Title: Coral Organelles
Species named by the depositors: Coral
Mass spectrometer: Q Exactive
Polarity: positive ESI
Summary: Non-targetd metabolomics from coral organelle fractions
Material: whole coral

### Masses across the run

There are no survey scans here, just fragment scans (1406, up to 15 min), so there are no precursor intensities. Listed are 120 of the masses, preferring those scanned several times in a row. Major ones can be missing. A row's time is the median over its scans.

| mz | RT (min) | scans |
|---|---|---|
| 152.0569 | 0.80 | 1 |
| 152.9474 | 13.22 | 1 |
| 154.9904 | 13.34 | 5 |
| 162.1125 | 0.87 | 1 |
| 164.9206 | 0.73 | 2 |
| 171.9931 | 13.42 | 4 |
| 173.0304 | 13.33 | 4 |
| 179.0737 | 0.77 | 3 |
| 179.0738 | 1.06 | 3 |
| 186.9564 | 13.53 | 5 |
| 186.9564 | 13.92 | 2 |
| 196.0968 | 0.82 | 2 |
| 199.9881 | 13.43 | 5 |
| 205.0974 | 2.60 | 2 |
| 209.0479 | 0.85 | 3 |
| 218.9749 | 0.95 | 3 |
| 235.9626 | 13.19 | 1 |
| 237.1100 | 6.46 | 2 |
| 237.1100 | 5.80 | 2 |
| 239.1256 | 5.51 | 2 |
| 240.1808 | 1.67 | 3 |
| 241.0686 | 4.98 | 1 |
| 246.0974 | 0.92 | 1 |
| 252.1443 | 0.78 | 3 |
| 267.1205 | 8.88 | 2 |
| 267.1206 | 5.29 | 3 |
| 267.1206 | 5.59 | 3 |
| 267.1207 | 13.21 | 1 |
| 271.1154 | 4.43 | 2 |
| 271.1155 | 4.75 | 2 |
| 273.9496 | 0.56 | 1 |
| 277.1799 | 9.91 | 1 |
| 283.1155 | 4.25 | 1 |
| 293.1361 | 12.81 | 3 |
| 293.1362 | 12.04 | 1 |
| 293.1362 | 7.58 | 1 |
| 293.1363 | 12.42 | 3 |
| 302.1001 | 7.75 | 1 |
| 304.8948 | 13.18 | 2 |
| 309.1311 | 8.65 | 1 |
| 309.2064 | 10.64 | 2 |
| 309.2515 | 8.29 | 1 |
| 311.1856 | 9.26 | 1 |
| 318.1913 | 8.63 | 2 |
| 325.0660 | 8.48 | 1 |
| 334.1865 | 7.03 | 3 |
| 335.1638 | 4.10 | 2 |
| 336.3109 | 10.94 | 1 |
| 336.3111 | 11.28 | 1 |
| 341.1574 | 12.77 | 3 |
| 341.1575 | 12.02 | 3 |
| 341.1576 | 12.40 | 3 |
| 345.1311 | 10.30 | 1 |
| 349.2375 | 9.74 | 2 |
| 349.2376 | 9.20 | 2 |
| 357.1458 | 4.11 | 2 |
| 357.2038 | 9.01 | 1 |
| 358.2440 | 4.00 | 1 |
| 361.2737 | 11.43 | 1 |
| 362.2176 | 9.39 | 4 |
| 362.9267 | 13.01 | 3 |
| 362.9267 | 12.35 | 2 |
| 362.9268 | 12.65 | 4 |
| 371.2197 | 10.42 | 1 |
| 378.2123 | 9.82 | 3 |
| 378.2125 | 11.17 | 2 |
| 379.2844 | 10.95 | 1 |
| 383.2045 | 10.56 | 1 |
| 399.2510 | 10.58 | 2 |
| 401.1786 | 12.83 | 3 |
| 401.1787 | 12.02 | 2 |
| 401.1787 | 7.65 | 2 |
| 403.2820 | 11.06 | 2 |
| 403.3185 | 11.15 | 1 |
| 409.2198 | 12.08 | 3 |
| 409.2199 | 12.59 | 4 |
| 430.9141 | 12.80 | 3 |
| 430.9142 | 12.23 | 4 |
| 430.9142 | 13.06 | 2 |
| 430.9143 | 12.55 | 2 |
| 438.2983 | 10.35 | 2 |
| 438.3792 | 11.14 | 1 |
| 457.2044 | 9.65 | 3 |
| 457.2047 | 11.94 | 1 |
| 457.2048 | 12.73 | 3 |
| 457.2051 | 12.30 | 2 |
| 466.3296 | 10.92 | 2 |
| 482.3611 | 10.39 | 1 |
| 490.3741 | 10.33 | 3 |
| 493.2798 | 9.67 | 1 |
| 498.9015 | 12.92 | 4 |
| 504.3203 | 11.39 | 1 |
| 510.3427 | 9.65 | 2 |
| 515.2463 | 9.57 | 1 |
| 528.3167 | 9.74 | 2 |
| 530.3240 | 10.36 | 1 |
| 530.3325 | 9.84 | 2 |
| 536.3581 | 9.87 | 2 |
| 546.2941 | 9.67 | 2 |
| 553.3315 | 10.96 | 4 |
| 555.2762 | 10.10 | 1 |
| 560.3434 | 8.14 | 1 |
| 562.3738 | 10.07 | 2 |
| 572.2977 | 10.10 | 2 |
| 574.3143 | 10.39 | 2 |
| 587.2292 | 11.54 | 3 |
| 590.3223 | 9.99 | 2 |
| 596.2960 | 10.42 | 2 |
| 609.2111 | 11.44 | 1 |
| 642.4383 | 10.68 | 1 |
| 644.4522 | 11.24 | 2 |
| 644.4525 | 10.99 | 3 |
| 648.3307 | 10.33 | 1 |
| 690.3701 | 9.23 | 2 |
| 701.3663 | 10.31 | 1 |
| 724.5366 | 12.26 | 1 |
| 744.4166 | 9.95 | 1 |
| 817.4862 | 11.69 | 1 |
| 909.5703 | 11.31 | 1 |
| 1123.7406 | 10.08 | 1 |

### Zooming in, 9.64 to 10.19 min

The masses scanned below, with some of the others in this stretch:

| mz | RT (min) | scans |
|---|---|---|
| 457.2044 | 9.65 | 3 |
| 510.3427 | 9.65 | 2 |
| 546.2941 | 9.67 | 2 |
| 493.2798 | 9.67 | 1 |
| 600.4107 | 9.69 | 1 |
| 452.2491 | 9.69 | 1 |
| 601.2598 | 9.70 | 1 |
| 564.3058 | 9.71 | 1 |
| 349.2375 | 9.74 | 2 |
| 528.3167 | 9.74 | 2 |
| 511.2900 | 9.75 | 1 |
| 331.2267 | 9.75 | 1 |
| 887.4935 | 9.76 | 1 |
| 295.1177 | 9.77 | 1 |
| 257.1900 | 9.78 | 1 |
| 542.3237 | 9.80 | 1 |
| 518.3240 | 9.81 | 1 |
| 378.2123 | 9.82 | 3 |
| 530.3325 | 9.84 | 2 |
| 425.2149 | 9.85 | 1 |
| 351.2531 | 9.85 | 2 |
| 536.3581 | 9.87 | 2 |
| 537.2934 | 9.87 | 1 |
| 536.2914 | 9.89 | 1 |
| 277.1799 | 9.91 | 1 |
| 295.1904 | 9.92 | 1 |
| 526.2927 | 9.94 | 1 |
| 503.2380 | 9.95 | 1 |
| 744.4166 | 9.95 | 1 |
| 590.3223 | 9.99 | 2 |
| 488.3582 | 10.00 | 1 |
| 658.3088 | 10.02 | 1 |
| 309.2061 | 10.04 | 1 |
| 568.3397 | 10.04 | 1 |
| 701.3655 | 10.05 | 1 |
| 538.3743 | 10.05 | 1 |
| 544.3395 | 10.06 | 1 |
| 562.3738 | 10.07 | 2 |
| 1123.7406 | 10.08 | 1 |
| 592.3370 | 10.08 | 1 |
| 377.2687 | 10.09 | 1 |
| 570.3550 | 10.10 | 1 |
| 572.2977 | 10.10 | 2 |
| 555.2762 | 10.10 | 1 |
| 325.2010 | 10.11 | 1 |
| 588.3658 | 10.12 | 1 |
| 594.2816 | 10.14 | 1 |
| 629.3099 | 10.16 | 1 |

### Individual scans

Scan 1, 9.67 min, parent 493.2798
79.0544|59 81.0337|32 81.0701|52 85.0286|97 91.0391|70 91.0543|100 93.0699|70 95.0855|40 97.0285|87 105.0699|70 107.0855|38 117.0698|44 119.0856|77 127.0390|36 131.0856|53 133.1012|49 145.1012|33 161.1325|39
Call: Ion formula C27H41O8+; adduct and structure open.
Peaks:
  161.1325 C12H17+
  145.1012 C11H13+
  133.1012 C10H13+
  131.0856 C10H11+
  127.0390 C6H7O3+
  119.0856 C9H11+
  117.0698 C9H9+
  107.0855 C8H11+
  105.0699 C8H9+
  97.0285 C5H5O2+
  95.0855 C7H11+
  93.0699 C7H9+
  91.0543 C7H7+
  91.0391 C3H7O3+
  85.0286 C4H5O2+
  81.0701 C6H9+
  81.0337 C5H5O+
  79.0544 C6H7+

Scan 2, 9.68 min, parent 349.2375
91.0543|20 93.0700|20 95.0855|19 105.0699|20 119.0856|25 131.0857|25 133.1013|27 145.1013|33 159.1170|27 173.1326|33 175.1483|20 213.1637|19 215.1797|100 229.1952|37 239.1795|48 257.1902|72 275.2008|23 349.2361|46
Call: Ion formula C21H33O4+; adduct and structure open.
Peaks:
  349.2361 precursor
  275.2008 C18H27O2+ (C3H6O2 lost)
  257.1902 C18H25O+ (C3H8O3 lost)
  239.1795 C18H23+
  229.1952 C17H25+ (C4H8O4 lost)
  215.1797 C16H23+ (C5H10O4 lost)
  213.1637 C16H21+ (C5H12O4 lost)
  175.1483 C13H19+ (C8H14O4 lost)
  173.1326 C13H17+ (C8H16O4 lost)
  159.1170 C12H15+ (C9H18O4 lost)
  145.1013 C11H13+
  133.1013 C10H13+
  131.0857 C10H11+
  119.0856 C9H11+
  105.0699 C8H9+
  95.0855 C7H11+
  93.0700 C7H9+
  91.0543 C7H7+

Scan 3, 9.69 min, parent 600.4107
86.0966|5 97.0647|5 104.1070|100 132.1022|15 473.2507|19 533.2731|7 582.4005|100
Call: Formula C32H57NO9 ([M+H]+), rings plus double bonds: 5. No structure assigned.
Peaks:
  582.4005 C32H56NO8+ (H2O lost)
  132.1022 C6H14NO2+
  104.1070 C5H14NO+
  97.0647 C6H9O+
  86.0966 C5H12N+

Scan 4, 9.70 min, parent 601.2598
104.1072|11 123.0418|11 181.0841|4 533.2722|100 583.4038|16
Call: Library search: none. No confident formula. Fragments with one fitting formula: 104.1072 C5H14NO+.

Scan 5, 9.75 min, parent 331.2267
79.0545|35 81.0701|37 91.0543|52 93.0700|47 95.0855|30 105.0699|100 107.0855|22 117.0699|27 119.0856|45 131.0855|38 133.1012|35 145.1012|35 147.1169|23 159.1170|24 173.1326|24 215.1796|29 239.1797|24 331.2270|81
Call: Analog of *OCC1CO1 with * = one 20:4 acyl chain; mass difference -30.0470, -C2H6. (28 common, 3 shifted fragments) Likely C21H30O3, observed as [M+H]+. The scaffold is a hypothesis.
Peaks:
  331.2270 precursor
  239.1797 C18H23+ (C3H8O3 lost)
  173.1326 C13H17+ (C8H14O3 lost)
  159.1170 C12H15+ (C9H16O3 lost)
  147.1169 C11H15+ (C10H16O3 lost)
  145.1012 C11H13+ (C10H18O3 lost)
  133.1012 C10H13+ (C11H18O3 lost)
  131.0855 C10H11+
  119.0856 C9H11+
  117.0699 C9H9+
  107.0855 C8H11+
  105.0699 C8H9+
  95.0855 C7H11+
  93.0700 C7H9+
  91.0543 C7H7+
  81.0701 C6H9+
  79.0545 C6H7+

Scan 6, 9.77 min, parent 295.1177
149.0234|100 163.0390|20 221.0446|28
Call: Ion C15H19O6+, likely [M+H]+ of C15H18O6; structure open. Class: Benzene and substituted derivatives.
Peaks:
  221.0446 C11H9O5+ (C4H10O lost)
  163.0390 C9H7O3+ (C6H12O3 lost)
  149.0234 C8H5O3+ (C7H14O3 lost)

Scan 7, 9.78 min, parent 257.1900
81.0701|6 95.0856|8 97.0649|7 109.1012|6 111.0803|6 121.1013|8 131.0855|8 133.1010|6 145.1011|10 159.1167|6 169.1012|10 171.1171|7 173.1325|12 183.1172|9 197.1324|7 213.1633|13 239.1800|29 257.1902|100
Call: Ion formula C18H25O+; adduct and structure open.
Peaks:
  257.1902 precursor
  239.1800 C18H23+ (H2O lost)
  213.1633 C16H21+ (C2H4O lost)
  197.1324 C15H17+ (C3H8O lost)
  183.1172 C14H15+ (C4H10O lost)
  173.1325 C13H17+ (C5H8O lost)
  171.1171 C13H15+ (C5H10O lost)
  169.1012 C13H13+ (C5H12O lost)
  159.1167 C12H15+ (C6H10O lost)
  145.1011 C11H13+ (C7H12O lost)
  133.1010 C10H13+ (C8H12O lost)
  131.0855 C10H11+ (C8H14O lost)
  121.1013 C9H13+ (C9H12O lost)
  111.0803 C7H11O+ (C11H14 lost)
  109.1012 C8H13+ (C10H12O lost)
  97.0649 C6H9O+ (C12H16 lost)
  95.0856 C7H11+ (C11H14O lost)
  81.0701 C6H9+ (C12H16O lost)

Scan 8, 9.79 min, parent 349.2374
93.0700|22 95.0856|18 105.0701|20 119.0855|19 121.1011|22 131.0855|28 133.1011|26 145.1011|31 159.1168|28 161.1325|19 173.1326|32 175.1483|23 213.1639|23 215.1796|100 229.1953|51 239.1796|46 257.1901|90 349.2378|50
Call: Ion formula C21H33O4+; adduct and structure open.
Peaks:
  349.2378 precursor
  257.1901 C18H25O+ (C3H8O3 lost)
  239.1796 C18H23+
  229.1953 C17H25+ (C4H8O4 lost)
  215.1796 C16H23+ (C5H10O4 lost)
  213.1639 C16H21+ (C5H12O4 lost)
  175.1483 C13H19+ (C8H14O4 lost)
  173.1326 C13H17+ (C8H16O4 lost)
  161.1325 C12H17+ (C9H16O4 lost)
  159.1168 C12H15+ (C9H18O4 lost)
  145.1011 C11H13+
  133.1011 C10H13+
  131.0855 C10H11+
  121.1011 C9H13+
  119.0855 C9H11+
  105.0701 C8H9+
  95.0856 C7H11+
  93.0700 C7H9+

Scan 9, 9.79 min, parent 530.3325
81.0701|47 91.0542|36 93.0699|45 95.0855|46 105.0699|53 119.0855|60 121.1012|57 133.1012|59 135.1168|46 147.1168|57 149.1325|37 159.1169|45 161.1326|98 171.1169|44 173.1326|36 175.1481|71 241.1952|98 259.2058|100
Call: Ion C27H48NO9+, likely [M+NH4]+ of C27H44O9; structure open.
Peaks:
  259.2058 C18H27O+
  241.1952 C18H25+
  175.1481 C13H19+
  173.1326 C13H17+
  171.1169 C13H15+
  161.1326 C12H17+
  159.1169 C12H15+
  149.1325 C11H17+
  147.1168 C11H15+
  135.1168 C10H15+
  133.1012 C10H13+
  121.1012 C9H13+
  119.0855 C9H11+
  105.0699 C8H9+
  95.0855 C7H11+
  93.0699 C7H9+
  91.0542 C7H7+
  81.0701 C6H9+

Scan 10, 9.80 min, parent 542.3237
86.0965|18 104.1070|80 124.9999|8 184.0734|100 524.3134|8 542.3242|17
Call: [M+H]+ of LPC 20:5, C28H48NO7P (rule-based lipid annotation). The chain is known only by its carbons and double bonds.
Peaks:
  542.3242 precursor
  524.3134 C28H47NO6P+ (H2O lost)
  184.0734 C5H15NO4P+
  124.9999 C2H6O4P+
  104.1070 C5H14NO+
  86.0965 C5H12N+

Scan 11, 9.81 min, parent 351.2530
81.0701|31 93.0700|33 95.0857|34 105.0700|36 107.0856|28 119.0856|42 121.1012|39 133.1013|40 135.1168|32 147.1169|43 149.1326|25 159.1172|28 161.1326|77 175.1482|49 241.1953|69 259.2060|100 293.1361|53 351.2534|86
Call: Ion formula C21H35O4+; adduct and structure open.
Peaks:
  351.2534 precursor
  259.2060 C18H27O+ (C3H8O3 lost)
  241.1953 C18H25+
  175.1482 C13H19+ (C8H16O4 lost)
  161.1326 C12H17+ (C9H18O4 lost)
  159.1172 C12H15+ (C9H20O4 lost)
  149.1326 C11H17+
  147.1169 C11H15+
  135.1168 C10H15+
  133.1013 C10H13+
  121.1012 C9H13+
  119.0856 C9H11+
  107.0856 C8H11+
  105.0700 C8H9+
  95.0857 C7H11+
  93.0700 C7H9+
  81.0701 C6H9+

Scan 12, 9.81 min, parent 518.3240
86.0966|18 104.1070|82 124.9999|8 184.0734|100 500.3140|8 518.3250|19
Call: Level 3: LPC 18:3 | C26H48NO7P | [M+H]+.
Peaks:
  518.3250 precursor
  500.3140 C26H47NO6P+ (H2O lost)
  184.0734 C5H15NO4P+
  124.9999 C2H6O4P+
  104.1070 C5H14NO+
  86.0966 C5H12N+

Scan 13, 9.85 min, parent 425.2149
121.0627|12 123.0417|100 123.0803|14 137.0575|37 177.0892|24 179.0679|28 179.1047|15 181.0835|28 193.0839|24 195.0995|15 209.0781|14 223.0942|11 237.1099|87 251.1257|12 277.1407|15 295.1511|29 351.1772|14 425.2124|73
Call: Ion C20H34NaO8+, likely [M+Na]+ of C20H34O8; structure open.
Peaks:
  425.2124 precursor
  351.1772 C17H28NaO6+ (C3H6O2 lost)
  295.1511 C14H24NaO5+ (C6H10O3 lost)
  277.1407 C14H22NaO4+ (C6H12O4 lost)
  251.1257 C12H20NaO4+ (C8H14O4 lost)
  237.1099 C11H18NaO4+ (C9H16O4 lost)
  223.0942 C10H16NaO4+
  209.0781 C9H14NaO4+
  195.0995 C9H16NaO3+
  193.0839 C9H14NaO3+
  181.0835 C8H14NaO3+
  179.1047 C9H16NaO2+
  179.0679 C8H12NaO3+
  177.0892 C9H14NaO2+
  137.0575 C6H10NaO2+
  121.0627 C6H10NaO+

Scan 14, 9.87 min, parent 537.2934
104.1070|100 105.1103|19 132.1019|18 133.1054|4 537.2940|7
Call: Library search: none. No confident formula. Fragments with one fitting formula: 132.1019 C6H14NO2+, 104.1070 C5H14NO+. Commonly read as 104.1070 (choline), though other structures fit.

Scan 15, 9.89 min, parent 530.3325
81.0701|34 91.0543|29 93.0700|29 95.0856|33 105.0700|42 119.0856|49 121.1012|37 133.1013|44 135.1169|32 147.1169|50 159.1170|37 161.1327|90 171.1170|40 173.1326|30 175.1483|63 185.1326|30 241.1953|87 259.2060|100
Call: Ion C27H48NO9+, likely [M+NH4]+ of C27H44O9; structure open.
Peaks:
  259.2060 C18H27O+
  241.1953 C18H25+
  185.1326 C14H17+
  175.1483 C13H19+
  173.1326 C13H17+
  171.1170 C13H15+
  161.1327 C12H17+
  159.1170 C12H15+
  147.1169 C11H15+
  135.1169 C10H15+
  133.1013 C10H13+
  121.1012 C9H13+
  119.0856 C9H11+
  105.0700 C8H9+
  95.0856 C7H11+
  93.0700 C7H9+
  91.0543 C7H7+
  81.0701 C6H9+

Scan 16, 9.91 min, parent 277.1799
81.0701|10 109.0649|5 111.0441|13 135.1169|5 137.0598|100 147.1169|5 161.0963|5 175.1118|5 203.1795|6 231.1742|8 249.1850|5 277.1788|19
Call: Ion formula C17H25O3+; adduct and structure open.
Peaks:
  277.1788 precursor
  249.1850 C16H25O2+ (CO lost)
  231.1742 C16H23O+ (CH2O2 lost)
  203.1795 C15H23+ (C2H2O3 lost)
  175.1118 C12H15O+ (C5H10O2 lost)
  161.0963 C11H13O+ (C6H12O2 lost)
  147.1169 C11H15+ (C6H10O3 lost)
  137.0598 C8H9O2+ (C9H16O lost)
  135.1169 C10H15+ (C7H10O3 lost)
  111.0441 C6H7O2+ (C11H18O lost)
  109.0649 C7H9O+ (C10H16O2 lost)
  81.0701 C6H9+ (C11H16O3 lost)

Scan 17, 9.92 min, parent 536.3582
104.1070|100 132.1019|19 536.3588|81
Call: Formula only (level 4): C30H49NO7, [M+H]+.
Peaks:
  536.3588 precursor
  132.1019 C6H14NO2+
  104.1070 C5H14NO+

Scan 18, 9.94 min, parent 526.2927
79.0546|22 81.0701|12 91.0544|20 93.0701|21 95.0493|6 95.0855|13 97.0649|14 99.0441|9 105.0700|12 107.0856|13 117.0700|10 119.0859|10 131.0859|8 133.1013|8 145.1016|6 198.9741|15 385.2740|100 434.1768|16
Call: Lipid: LPE 22:6 (C27H44NO7P, [M+H]+). The chain is known only by its carbons and double bonds.
Peaks:
  385.2740 C25H37O3+ (C2H8NO4P lost)
  145.1016 C11H13+
  133.1013 C10H13+
  131.0859 C10H11+
  119.0859 C9H11+
  117.0700 C9H9+
  107.0856 C8H11+
  105.0700 C8H9+
  99.0441 C5H7O2+
  97.0649 C6H9O+
  95.0855 C7H11+
  95.0493 C6H7O+
  93.0701 C7H9+
  91.0544 C7H7+
  81.0701 C6H9+
  79.0546 C6H7+

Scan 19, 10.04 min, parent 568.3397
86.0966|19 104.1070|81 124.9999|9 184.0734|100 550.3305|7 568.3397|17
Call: lysophosphatidylcholine; LPC 22:6; C30H50NO7P; [M+H]+.
Peaks:
  568.3397 precursor
  550.3305 C30H49NO6P+ (H2O lost)
  184.0734 C5H15NO4P+
  124.9999 C2H6O4P+
  104.1070 C5H14NO+
  86.0966 C5H12N+

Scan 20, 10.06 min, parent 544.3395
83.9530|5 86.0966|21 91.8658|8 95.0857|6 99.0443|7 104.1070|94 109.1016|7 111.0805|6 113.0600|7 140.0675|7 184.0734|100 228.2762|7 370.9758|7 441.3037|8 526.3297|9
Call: Fragments are those of a lysophosphatidylcholine. Mass fits LPC 20:4, C28H50NO7P, as [M+H]+.
Peaks:
  526.3297 C28H49NO6P+ (H2O lost)
  184.0734 C5H15NO4P+
  113.0600 C6H9O2+
  111.0805 C7H11O+
  109.1016 C8H13+
  104.1070 C5H14NO+
  99.0443 C5H7O2+
  95.0857 C7H11+
  86.0966 C5H12N+

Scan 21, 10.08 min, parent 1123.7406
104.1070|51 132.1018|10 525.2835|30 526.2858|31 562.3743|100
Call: Tentative composition C64H103N2O14+. Another ion of the same compound would help confirm this. Much of the strong signal is not assigned to this ion.

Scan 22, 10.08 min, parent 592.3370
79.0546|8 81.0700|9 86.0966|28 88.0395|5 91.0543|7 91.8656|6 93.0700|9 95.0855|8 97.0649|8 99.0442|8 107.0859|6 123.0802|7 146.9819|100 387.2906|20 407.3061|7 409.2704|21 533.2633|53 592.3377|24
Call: Likely the lipid LPC 22:5 (C30H52NO7P, [M+Na]+).
Peaks:
  592.3377 precursor
  533.2633 C27H43NaO7P+ (C3H9N lost)
  387.2906 C25H39O3+
  146.9819 C2H5NaO4P+
  107.0859 C8H11+
  99.0442 C5H7O2+
  97.0649 C6H9O+
  95.0855 C7H11+
  93.0700 C7H9+
  91.0543 C7H7+
  88.0395 C3H6NO2+
  86.0966 C5H12N+
  81.0700 C6H9+
  79.0546 C6H7+

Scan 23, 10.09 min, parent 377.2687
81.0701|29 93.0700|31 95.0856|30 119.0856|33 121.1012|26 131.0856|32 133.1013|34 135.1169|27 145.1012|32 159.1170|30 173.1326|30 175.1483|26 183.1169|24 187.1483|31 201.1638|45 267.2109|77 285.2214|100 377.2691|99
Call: Ion formula C23H37O4+; adduct and structure open.
Peaks:
  377.2691 precursor
  285.2214 C20H29O+ (C3H8O3 lost)
  267.2109 C20H27+
  201.1638 C15H21+ (C8H16O4 lost)
  187.1483 C14H19+ (C9H18O4 lost)
  183.1169 C14H15+
  175.1483 C13H19+
  173.1326 C13H17+
  159.1170 C12H15+
  145.1012 C11H13+
  135.1169 C10H15+
  133.1013 C10H13+
  131.0856 C10H11+
  121.1012 C9H13+
  119.0856 C9H11+
  95.0856 C7H11+
  93.0700 C7H9+
  81.0701 C6H9+

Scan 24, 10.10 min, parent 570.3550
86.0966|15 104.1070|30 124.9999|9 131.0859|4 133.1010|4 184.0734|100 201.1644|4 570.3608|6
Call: Elutes with scan 22, and the two masses fit one molecule, C30H52NO7P, as [M+Na]+ there and [M+H]+ here. Level 3: LPC 22:5 | C30H52NO7P | [M+H]+.
Peaks:
  570.3608 precursor
  201.1644 C15H21+
  184.0734 C5H15NO4P+
  133.1010 C10H13+
  131.0859 C10H11+
  124.9999 C2H6O4P+
  104.1070 C5H14NO+
  86.0966 C5H12N+

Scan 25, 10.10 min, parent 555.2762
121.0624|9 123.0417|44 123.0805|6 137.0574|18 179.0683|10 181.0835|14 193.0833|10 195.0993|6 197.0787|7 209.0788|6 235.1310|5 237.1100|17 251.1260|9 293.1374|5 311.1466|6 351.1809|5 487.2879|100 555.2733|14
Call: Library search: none. Tentative formulas, best first: C26H44NaO11+ 0.08.

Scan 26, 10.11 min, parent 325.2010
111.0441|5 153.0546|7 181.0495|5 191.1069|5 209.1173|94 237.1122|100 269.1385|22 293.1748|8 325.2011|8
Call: Ion C18H29O5+, likely [M+H]+ of C18H28O5; structure open.
Peaks:
  325.2011 precursor
  293.1748 C17H25O4+ (CH4O lost)
  269.1385 C14H21O5+ (C4H8 lost)
  237.1122 C13H17O4+ (C5H12O lost)
  209.1173 C12H17O3+ (C6H12O2 lost)
  191.1069 C12H15O2+ (C6H14O3 lost)
  181.0495 C9H9O4+ (C9H20O lost)
  153.0546 C8H9O3+ (C10H20O2 lost)
  111.0441 C6H7O2+

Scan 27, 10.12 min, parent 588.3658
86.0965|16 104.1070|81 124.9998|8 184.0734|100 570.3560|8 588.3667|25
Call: [M+H]+ of PC 22:3, C30H54NO8P.
Peaks:
  588.3667 precursor
  570.3560 C30H53NO7P+ (H2O lost)
  184.0734 C5H15NO4P+
  124.9998 C2H6O4P+
  104.1070 C5H14NO+
  86.0965 C5H12N+

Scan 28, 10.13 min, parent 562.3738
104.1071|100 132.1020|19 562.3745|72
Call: [M+H]+ of C32H51NO7; a weak lead is LDGCC 22:6, CCC=CCC=CCC=CCC=CCC=CCC=CCCC(=O)OCC(O)COC(OCC[N+](C)(C)C)C(=O)[O-] or something close to it.
Peaks:
  562.3745 precursor
  132.1020 C6H14NO2+
  104.1071 C5H14NO+

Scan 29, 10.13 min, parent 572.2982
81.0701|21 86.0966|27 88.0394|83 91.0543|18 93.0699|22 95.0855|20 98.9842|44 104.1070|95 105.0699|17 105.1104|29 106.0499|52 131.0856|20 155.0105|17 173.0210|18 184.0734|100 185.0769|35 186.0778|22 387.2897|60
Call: A weak lead: LPS 22:5, C28H46NO9P, [M+H]+.
Peaks:
  387.2897 C25H39O3+ (C3H8NO6P lost)
  184.0734 C5H15NO4P+
  173.0210 C3H10O6P+
  155.0105 C3H8O5P+
  131.0856 C10H11+
  106.0499 C3H8NO3+
  105.0699 C8H9+
  104.1070 C5H14NO+
  98.9842 H4O4P+
  95.0855 C7H11+
  93.0699 C7H9+
  91.0543 C7H7+
  88.0394 C3H6NO2+
  86.0966 C5H12N+
  81.0701 C6H9+

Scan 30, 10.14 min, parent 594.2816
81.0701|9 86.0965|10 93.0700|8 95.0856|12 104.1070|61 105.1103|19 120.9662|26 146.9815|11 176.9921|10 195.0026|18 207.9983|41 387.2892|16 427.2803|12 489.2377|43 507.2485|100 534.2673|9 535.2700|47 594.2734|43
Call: Comes out with scan 29, and the two masses fit one molecule, C28H46NO9P, as [M+H]+ there and [M+Na]+ here. A weak lead: LPS 22:5, C28H46NO9P, [M+Na]+. Another ion of the same compound would help confirm this.
Peaks:
  535.2700 C28H42NO7P+•
  507.2485 C25H41NaO7P+ (C3H5NO2 lost)
  489.2377 C25H39NaO6P+ (C3H7NO3 lost)
  387.2892 C25H39O3+
  207.9983 C3H8NNaO6P+
  195.0026 C3H9NaO6P+
  176.9921 C3H7NaO5P+
  146.9815 C2H5NaO4P+
  104.1070 C5H14NO+
  95.0856 C7H11+
  93.0700 C7H9+
  86.0965 C5H12N+
  81.0701 C6H9+

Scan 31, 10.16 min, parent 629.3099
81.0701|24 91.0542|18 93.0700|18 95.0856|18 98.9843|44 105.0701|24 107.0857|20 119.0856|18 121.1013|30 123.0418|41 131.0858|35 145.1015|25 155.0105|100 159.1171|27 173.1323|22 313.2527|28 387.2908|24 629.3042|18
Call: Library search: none. Tentative formulas, best first: C36H46NaO8+ 0.11. Fragments with one fitting formula: 173.1323 C13H17+, 159.1171 C12H15+, 145.1015 C11H13+, 131.0858 C10H11+, 121.1013 C9H13+, 119.0856 C9H11+, 107.0857 C8H11+, 105.0701 C8H9+, 95.0856 C7H11+, 93.0700 C7H9+, 91.0542 C7H7+, 81.0701 C6H9+. Commonly read as 91.0542 (benzyl or tropylium), though other structures fit.

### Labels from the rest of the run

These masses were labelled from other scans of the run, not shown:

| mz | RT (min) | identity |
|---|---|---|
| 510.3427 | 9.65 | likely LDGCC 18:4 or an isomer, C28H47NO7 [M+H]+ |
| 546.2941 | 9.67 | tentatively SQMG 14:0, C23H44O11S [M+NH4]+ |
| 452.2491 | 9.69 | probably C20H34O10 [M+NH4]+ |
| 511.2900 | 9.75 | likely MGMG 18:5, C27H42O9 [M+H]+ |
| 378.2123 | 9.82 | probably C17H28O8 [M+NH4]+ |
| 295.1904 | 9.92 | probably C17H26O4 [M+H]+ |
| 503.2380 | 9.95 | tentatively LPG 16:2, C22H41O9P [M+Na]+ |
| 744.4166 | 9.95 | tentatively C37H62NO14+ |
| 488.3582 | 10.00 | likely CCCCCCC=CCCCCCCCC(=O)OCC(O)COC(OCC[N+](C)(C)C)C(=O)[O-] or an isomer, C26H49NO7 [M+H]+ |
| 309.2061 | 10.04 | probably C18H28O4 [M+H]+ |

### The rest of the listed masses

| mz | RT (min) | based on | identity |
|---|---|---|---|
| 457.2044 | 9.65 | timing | probably [M+Na]+ of the molecule that gives 452.2491 (C20H34O10) |
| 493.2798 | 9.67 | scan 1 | C27H41O8+ |
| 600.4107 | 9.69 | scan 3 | probably C32H57NO9 [M+H]+ |
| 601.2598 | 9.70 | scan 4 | unlabelled |
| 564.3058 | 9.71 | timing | probably [M+Na]+ of the molecule that gives 542.3237 (LPC 20:5) |
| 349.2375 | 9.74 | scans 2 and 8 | C21H33O4+ |
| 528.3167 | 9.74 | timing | probably [M+NH4]+ of the molecule that gives 511.2900 (likely MGMG 18:5) |
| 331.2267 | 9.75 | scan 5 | probably C21H30O3 [M+H]+ |
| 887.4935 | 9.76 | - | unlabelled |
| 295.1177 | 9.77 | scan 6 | probably C15H18O6 [M+H]+ |
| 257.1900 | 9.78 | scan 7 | C18H25O+ |
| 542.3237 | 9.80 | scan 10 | LPC 20:5, C28H48NO7P [M+H]+ |
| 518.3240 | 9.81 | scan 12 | LPC 18:3, C26H48NO7P [M+H]+ |
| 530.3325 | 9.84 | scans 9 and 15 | probably C27H44O9 [M+NH4]+ |
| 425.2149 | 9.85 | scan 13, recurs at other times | probably C20H34O8 [M+Na]+ (perhaps background, or a peak's tail) |
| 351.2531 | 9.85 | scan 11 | C21H35O4+ |
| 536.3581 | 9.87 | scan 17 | probably C30H49NO7 [M+H]+ |
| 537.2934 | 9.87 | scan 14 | unlabelled |
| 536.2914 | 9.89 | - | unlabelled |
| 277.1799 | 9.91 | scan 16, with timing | probably [M+H-H2O]+ of the molecule that gives 295.1904 (C17H26O4) |
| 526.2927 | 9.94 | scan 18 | LPE 22:6, C27H44NO7P [M+H]+ |
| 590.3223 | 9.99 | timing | probably [M+Na]+ of the molecule that gives 568.3397 (LPC 22:6) |
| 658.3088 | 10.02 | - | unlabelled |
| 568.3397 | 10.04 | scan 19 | LPC 22:6, C30H50NO7P [M+H]+ |
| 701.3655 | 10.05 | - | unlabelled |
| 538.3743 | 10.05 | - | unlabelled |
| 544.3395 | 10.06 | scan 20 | LPC 20:4, C28H50NO7P [M+H]+ |
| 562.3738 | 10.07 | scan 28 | tentatively LDGCC 22:6 or an isomer, C32H51NO7 [M+H]+ |
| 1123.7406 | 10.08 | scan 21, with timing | probably [2M+H]+ of the molecule that gives 562.3738 (tentatively LDGCC 22:6 or an isomer) |
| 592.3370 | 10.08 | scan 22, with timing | probably [M+Na]+ of the molecule that gives 570.3550 (LPC 22:5) |
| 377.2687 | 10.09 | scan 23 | C23H37O4+ |
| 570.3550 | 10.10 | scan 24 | LPC 22:5, C30H52NO7P [M+H]+ |
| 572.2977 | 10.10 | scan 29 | tentatively LPS 22:5, C28H46NO9P [M+H]+ |
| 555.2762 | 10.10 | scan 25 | unlabelled |
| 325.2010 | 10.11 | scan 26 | probably C18H28O5 [M+H]+ |
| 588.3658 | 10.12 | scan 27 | PC 22:3, C30H54NO8P [M+H]+ |
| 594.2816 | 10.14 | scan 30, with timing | probably [M+Na]+ of the molecule that gives 572.2977 (tentatively LPS 22:5) |
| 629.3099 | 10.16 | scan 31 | unlabelled |

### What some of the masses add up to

- At 9.69 min, 2 masses probably come from one molecule, C20H34O10: 452.2491 [M+NH4]+ and 457.2044 [M+Na]+.
- At 9.75 min, 2 masses probably come from one molecule, likely MGMG 18:5 (C27H42O9): 511.2900 [M+H]+ and 528.3167 [M+NH4]+.
- At 9.80 min, 2 masses probably come from one molecule, LPC 20:5 (C28H48NO7P): 542.3237 [M+H]+ and 564.3058 [M+Na]+.
- At 9.92 min, 2 masses probably come from one molecule, C17H26O4: 295.1904 [M+H]+ and 277.1799 [M+H-H2O]+.
- At 10.04 min, 2 masses probably come from one molecule, LPC 22:6 (C30H50NO7P): 568.3397 [M+H]+ and 590.3223 [M+Na]+.
- At 10.07 min, 2 masses probably come from one molecule, tentatively LDGCC 22:6 or an isomer (C32H51NO7): 562.3738 [M+H]+ and 1123.7406 [2M+H]+.
- At 10.10 min, 2 masses probably come from one molecule, LPC 22:5 (C30H52NO7P): 570.3550 [M+H]+ and 592.3370 [M+Na]+.
- At 10.10 min, 2 masses probably come from one molecule, tentatively LPS 22:5 (C28H46NO9P): 572.2977 [M+H]+ and 594.2816 [M+Na]+.